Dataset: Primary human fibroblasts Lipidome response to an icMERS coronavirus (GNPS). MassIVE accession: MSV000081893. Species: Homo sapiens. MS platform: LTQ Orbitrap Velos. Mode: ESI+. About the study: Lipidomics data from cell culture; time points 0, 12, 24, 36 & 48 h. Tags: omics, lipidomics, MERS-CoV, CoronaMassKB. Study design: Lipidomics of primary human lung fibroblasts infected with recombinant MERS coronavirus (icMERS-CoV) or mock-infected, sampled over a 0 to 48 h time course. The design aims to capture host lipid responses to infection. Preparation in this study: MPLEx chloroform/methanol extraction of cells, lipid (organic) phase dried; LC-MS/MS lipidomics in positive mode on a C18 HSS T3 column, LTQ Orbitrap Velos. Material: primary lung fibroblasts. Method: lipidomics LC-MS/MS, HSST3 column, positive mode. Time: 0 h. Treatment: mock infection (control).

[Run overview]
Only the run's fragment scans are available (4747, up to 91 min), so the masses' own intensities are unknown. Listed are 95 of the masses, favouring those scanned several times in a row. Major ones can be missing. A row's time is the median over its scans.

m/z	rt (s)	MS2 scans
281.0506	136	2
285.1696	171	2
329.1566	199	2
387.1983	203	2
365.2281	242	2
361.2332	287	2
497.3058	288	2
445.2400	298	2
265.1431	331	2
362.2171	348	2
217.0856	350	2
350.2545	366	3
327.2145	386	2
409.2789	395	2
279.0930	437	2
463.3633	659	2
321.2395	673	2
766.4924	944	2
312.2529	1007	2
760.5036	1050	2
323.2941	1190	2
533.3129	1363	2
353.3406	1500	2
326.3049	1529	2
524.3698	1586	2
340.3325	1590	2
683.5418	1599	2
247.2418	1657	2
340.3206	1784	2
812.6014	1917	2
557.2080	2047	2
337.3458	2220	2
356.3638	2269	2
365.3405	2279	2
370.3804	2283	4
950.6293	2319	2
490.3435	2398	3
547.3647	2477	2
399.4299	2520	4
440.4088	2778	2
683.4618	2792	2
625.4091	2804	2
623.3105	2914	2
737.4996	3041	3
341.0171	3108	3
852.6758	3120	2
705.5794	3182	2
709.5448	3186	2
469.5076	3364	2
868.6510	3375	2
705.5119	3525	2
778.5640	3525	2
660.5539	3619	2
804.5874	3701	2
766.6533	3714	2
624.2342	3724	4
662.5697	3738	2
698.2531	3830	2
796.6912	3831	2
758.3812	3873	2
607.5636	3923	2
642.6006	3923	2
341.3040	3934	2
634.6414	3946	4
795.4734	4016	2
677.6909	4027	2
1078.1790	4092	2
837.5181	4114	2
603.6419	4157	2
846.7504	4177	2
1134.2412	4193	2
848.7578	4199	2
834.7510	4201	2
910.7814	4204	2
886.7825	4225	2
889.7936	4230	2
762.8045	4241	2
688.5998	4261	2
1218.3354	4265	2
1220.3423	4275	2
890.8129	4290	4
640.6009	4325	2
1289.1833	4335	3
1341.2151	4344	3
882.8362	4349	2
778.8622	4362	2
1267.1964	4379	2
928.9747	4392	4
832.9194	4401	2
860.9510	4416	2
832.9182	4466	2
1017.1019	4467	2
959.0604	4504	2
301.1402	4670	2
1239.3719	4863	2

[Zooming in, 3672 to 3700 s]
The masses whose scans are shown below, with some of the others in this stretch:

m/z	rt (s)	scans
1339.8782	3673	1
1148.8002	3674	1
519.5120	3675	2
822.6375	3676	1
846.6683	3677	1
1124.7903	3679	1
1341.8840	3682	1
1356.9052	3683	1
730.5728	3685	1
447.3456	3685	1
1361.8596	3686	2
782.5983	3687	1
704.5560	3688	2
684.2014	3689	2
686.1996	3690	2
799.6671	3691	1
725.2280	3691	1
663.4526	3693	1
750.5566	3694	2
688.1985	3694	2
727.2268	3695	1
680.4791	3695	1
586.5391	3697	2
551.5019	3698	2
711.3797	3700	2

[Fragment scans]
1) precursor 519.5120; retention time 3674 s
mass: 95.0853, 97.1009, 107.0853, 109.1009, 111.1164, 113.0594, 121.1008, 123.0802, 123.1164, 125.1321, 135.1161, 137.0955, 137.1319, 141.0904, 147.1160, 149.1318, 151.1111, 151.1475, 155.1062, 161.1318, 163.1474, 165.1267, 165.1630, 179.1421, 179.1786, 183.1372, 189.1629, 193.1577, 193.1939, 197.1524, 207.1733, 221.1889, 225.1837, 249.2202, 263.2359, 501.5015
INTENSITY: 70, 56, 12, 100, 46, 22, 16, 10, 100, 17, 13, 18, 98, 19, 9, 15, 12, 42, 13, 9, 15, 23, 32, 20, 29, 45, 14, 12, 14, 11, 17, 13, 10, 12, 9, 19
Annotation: C35H67O2+; most likely C35H66O2 as [M+H]+. No structure assigned. Confidence 0.81.
Peaks:
  m/z 501.5015 C35H65O+ (H2O lost)
  m/z 263.2359 C18H31O+
  m/z 249.2202 C17H29O+
  m/z 225.1837 C14H25O2+
  m/z 221.1889 C15H25O+
  m/z 207.1733 C14H23O+
  m/z 197.1524 C12H21O2+
  m/z 193.1939 C14H25+
  m/z 193.1577 C13H21O+
  m/z 189.1629 C14H21+
  m/z 183.1372 C11H19O2+
  m/z 179.1786 C13H23+
  m/z 179.1421 C12H19O+
  m/z 165.1630 C12H21+
  m/z 165.1267 C11H17O+
  m/z 163.1474 C12H19+
  m/z 161.1318 C12H17+
  m/z 155.1062 C9H15O2+
  m/z 151.1475 C11H19+
  m/z 151.1111 C10H15O+
  m/z 149.1318 C11H17+
  m/z 147.1160 C11H15+
  m/z 141.0904 C8H13O2+
  m/z 137.1319 C10H17+
  m/z 137.0955 C9H13O+
  m/z 135.1161 C10H15+
  m/z 125.1321 C9H17+
  m/z 123.1164 C9H15+
  m/z 123.0802 C8H11O+
  m/z 121.1008 C9H13+
  m/z 113.0594 C6H9O2+
  m/z 111.1164 C8H15+
  m/z 109.1009 C8H13+
  m/z 107.0853 C8H11+
  m/z 97.1009 C7H13+
  m/z 95.0853 C7H11+
Chance of each structure for C35H66O2 [M+H]+:
  CCCCCCCCCCCCCCCCCCCCCCCCCCCCCCC1=CC(C)OC1=O (in silico): 0.12
  none of these: 0.88

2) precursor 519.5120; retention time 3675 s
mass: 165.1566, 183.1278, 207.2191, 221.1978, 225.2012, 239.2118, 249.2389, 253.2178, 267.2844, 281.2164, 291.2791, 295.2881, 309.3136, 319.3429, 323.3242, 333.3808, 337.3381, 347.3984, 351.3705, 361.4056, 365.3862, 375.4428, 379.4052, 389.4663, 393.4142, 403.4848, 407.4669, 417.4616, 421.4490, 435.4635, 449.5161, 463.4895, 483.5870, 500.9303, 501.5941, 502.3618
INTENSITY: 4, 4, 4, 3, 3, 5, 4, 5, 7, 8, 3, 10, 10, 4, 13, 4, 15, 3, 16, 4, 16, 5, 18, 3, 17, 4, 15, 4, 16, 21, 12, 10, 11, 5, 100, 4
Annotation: Ion formula probably C35H67O2+. A better scan would help confirm this. Much of the strong signal is not assigned to this ion.

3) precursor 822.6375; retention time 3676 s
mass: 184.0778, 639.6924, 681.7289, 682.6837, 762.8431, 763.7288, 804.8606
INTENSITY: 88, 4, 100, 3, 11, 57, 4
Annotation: Composition C48H89NO7P+; not identified further. Much of the strong signal is not assigned to this ion.

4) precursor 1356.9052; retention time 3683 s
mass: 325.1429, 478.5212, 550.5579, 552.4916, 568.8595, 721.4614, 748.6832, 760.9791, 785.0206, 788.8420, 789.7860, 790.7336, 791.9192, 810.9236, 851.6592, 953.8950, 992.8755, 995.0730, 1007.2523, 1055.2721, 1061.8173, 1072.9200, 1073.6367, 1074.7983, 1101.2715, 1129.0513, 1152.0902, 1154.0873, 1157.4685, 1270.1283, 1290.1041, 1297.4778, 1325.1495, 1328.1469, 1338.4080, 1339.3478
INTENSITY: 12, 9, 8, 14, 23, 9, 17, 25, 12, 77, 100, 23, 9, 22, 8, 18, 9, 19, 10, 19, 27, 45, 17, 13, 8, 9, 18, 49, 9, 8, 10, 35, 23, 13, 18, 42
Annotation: Ion formula probably C68H130N3O23+. This ion alone may not settle the call. Much of the strong signal is not assigned to this ion.

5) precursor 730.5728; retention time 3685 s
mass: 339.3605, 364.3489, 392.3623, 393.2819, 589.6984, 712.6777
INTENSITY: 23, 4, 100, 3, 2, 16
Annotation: Ion formula probably C41H81NO7P+. A better scan would help confirm this. Confidence 0.84.
Peaks:
  m/z 339.3605 C23H47O+

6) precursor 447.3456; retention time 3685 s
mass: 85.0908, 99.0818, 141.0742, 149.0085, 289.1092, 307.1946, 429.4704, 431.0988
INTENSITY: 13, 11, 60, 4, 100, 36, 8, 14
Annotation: Ion formula probably C28H47O4+. A better scan would help confirm this. Much of the strong signal is not assigned to this ion.

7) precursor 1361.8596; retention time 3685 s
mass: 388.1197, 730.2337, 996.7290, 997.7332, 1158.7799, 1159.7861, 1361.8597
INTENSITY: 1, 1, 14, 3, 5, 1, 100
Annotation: C68H126N2NaO23+; most likely C68H126N2O23 as [M+Na]+. No structure assigned. Confidence 0.85.
Peaks:
  m/z 1361.8597 precursor
  m/z 1158.7799 C60H113NNaO18+
Chance of each structure for C68H126N2O23 [M+Na]+:
  Gb4Cer d18:1/24:0, CCCCCCCCCCCCCC=CC(O)C(COC1OC(CO)C(OC2OC(CO)C(OC3OC(CO)C(O)C(OC4OC(CO)C(O)C(O)C4NC(C)=O)C3O)C(O)C2O)C(O)C1O)NC(=O)CCCCCCCCCCCCCCCCCCCCCCC: 0.12
  none of these: 0.88

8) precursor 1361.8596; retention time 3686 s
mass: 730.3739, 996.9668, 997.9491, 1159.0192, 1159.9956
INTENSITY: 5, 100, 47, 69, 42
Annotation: [M+Na]+ of C68H126N2O23; a weak lead is CCCCCCCCCCCCCC=CC(O)C(COC1OC(CO)C(OC2OC(CO)C(OC3OC(CO)C(O)C(O)C3NC(C)=O)C(OC3OC(CO)C(O)C(O)C3O)C2O)C(O)C1O)NC(=O)CCCCCCCCCCCCCCCCCCCCCCC or something close to it. A better scan would help confirm this. Confidence 0.51.

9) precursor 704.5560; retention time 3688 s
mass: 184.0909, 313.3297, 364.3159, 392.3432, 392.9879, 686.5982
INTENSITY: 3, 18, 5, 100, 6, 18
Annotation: Composition C39H79NO7P+; not identified further. Confidence 0.97. Likely class: Glycerophospholipids. A better scan would help confirm this.

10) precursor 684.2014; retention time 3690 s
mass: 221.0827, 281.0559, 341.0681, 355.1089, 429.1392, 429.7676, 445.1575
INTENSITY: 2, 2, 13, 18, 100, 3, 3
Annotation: Likely siloxane background ion. A better scan would help confirm this. Confidence 0.93.

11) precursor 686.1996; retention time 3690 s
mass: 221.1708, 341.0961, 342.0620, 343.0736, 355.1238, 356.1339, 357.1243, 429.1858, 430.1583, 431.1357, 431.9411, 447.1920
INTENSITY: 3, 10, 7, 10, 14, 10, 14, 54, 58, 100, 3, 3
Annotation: Likely siloxane background ion. A better scan would help confirm this. Confidence 0.93.

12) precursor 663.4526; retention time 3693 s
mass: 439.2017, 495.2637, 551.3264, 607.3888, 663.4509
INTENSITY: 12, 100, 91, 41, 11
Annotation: Likely Tris(2,4-di-tert-butylphenyl)phosphate, CC(C)(C)c1ccc(OP(=O)(Oc2ccc(C(C)(C)C)cc2C(C)(C)C)Oc2ccc(C(C)(C)C)cc2C(C)(C)C)c(C(C)(C)C)c1 or a close isomer (C42H63O4P, [M+H]+). Confidence 0.75. Likely class: Organic phosphoric acids and derivatives.
Peaks:
  m/z 663.4509 precursor
  m/z 607.3888 C38H56O4P+ (C4H8 lost)
  m/z 551.3264 C34H48O4P+ (C8H16 lost)
  m/z 495.2637 C30H40O4P+ (C12H24 lost)
  m/z 439.2017 C26H32O4P+
Chance of each structure for C42H63O4P [M+H]+:
  Tris(2,4-di-tert-butylphenyl)phosphate, CC(C)(C)c1ccc(OP(=O)(Oc2ccc(C(C)(C)C)cc2C(C)(C)C)Oc2ccc(C(C)(C)C)cc2C(C)(C)C)c(C(C)(C)C)c1: 0.40
  tris(3,5-ditert-butylphenyl) phosphate, CC(C)(C)c1cc(OP(=O)(Oc2cc(C(C)(C)C)cc(C(C)(C)C)c2)Oc2cc(C(C)(C)C)cc(C(C)(C)C)c2)cc(C(C)(C)C)c1: 0.04
  none of these: 0.56

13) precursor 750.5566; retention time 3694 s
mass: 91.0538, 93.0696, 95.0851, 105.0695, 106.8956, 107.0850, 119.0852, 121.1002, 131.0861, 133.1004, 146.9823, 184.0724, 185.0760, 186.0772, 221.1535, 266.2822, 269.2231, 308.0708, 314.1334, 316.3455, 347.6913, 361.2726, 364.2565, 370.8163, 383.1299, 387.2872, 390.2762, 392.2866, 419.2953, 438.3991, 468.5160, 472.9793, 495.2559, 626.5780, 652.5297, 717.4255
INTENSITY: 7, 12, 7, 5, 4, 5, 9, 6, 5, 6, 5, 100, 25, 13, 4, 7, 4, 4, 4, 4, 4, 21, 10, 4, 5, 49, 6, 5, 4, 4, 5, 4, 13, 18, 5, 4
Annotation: Low-mass fragments fit 133.1004 C10H13+, 131.0861 C10H11+, 119.0852 C9H11+, 95.0851 C7H11+, 93.0696 C7H9+, 91.0538 C7H7+.

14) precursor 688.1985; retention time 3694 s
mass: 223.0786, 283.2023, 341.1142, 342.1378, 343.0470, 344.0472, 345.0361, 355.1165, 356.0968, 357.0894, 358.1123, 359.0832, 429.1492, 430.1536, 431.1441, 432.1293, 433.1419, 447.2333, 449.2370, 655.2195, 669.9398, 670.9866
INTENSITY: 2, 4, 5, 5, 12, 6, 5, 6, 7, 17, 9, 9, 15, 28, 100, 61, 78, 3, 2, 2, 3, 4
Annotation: Candidate ion formulas, none certain: C36H34NO13+, score 0.08.

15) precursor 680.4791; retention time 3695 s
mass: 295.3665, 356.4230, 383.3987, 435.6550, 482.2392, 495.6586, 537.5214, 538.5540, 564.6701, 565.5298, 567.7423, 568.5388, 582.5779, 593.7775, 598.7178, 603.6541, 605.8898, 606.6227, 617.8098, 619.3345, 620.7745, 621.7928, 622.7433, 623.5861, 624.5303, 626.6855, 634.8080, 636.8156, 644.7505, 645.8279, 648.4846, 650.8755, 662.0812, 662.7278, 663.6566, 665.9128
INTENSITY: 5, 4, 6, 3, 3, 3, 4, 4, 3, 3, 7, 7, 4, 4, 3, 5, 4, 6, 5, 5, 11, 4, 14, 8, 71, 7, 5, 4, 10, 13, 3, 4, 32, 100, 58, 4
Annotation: Ion formula probably C42H67NO4P+. This ion alone may not settle the call.

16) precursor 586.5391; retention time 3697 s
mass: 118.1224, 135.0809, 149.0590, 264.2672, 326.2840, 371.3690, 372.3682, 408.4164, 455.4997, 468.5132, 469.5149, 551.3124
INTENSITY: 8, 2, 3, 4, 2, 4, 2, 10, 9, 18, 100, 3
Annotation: Ion formula probably C35H72NO5+. A better scan would help confirm this.

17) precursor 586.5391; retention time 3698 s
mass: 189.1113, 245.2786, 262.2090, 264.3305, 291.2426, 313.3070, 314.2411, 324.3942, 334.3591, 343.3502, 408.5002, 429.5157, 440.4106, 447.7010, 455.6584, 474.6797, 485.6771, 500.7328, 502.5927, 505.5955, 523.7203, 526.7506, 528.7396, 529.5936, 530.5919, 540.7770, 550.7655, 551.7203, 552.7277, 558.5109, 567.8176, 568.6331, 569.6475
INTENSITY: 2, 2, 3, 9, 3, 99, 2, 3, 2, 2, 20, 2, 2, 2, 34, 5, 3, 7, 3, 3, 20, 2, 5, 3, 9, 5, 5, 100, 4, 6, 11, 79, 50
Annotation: Ion formula probably C35H72NO5+.

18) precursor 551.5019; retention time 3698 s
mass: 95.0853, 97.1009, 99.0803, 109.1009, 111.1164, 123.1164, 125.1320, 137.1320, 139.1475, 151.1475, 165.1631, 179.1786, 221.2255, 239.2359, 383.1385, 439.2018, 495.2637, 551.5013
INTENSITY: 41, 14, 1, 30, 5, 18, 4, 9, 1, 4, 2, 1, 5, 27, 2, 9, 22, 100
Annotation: Composition C35H67O4+; not identified further. Confidence 1.00. Likely class: Glycerolipids.
Peaks:
  m/z 551.5013 precursor
  m/z 239.2359 C16H31O+
  m/z 221.2255 C16H29+
  m/z 165.1631 C12H21+
  m/z 151.1475 C11H19+
  m/z 137.1320 C10H17+
  m/z 125.1320 C9H17+
  m/z 123.1164 C9H15+
  m/z 111.1164 C8H15+
  m/z 109.1009 C8H13+
  m/z 97.1009 C7H13+
  m/z 95.0853 C7H11+

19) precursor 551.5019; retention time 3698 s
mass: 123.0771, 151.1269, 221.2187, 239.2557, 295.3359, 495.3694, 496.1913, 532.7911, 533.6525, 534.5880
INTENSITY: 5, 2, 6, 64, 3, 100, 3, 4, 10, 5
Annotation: Composition C35H67O4+; not identified further. A better scan would help confirm this.

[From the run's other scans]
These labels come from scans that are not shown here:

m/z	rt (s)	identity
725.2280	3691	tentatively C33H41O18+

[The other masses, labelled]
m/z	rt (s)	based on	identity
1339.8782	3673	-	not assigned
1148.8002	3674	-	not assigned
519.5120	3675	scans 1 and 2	probably C35H66O2 [M+H]+
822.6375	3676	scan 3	probably C48H89NO7P+ (the spectrum may be mixed)
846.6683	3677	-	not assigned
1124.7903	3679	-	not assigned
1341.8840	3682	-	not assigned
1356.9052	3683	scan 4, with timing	probably [M+NH4]+ of the molecule that gives 1361.8596 (C68H126N2O23)
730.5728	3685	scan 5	tentatively C41H81NO7P+
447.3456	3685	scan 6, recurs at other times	tentatively C28H47O4+ (the spectrum may be mixed) (perhaps background, or a peak's tail)
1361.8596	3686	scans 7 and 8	tentatively CCCCCCCCCCCCCC=CC(O)C(COC1OC(CO)C(OC2OC(CO)C(OC3OC(CO)C(O)C(O)C3NC(C)=O)C(OC3OC(CO)C(O)C(O)C3O)C2O)C(O)C1O)NC(=O)CCCCCCCCCCCCCCCCCCCCCCC or an isomer, C68H126N2O23 [M+Na]+
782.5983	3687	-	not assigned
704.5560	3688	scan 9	probably C39H79NO7P+
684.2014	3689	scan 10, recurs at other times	probably a siloxane background ion (perhaps background, or a peak's tail)
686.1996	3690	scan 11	probably a siloxane background ion
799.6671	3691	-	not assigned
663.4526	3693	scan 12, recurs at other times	likely Tris(2,4-di-tert-butylphenyl)phosphate or an isomer, C42H63O4P [M+H]+, usually a lab contaminant (perhaps background, or a peak's tail)
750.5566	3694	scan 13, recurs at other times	not assigned (perhaps background, or a peak's tail)
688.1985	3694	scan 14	not assigned
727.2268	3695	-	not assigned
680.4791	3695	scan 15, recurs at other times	tentatively C42H67NO4P+ (perhaps background, or a peak's tail)
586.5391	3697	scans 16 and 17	tentatively C35H72NO5+
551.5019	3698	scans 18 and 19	C35H67O4+
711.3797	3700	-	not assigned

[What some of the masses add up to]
- At 3686 s, 2 masses probably come from one molecule, tentatively CCCCCCCCCCCCCC=CC(O)C(COC1OC(CO)C(OC2OC(CO)C(OC3OC(CO)C(O)C(O)C3NC(C)=O)C(OC3OC(CO)C(O)C(O)C3O)C2O)C(O)C1O)NC(=O)CCCCCCCCCCCCCCCCCCCCCCC or an isomer (C68H126N2O23): 1361.8596 [M+Na]+ and 1356.9052 [M+NH4]+.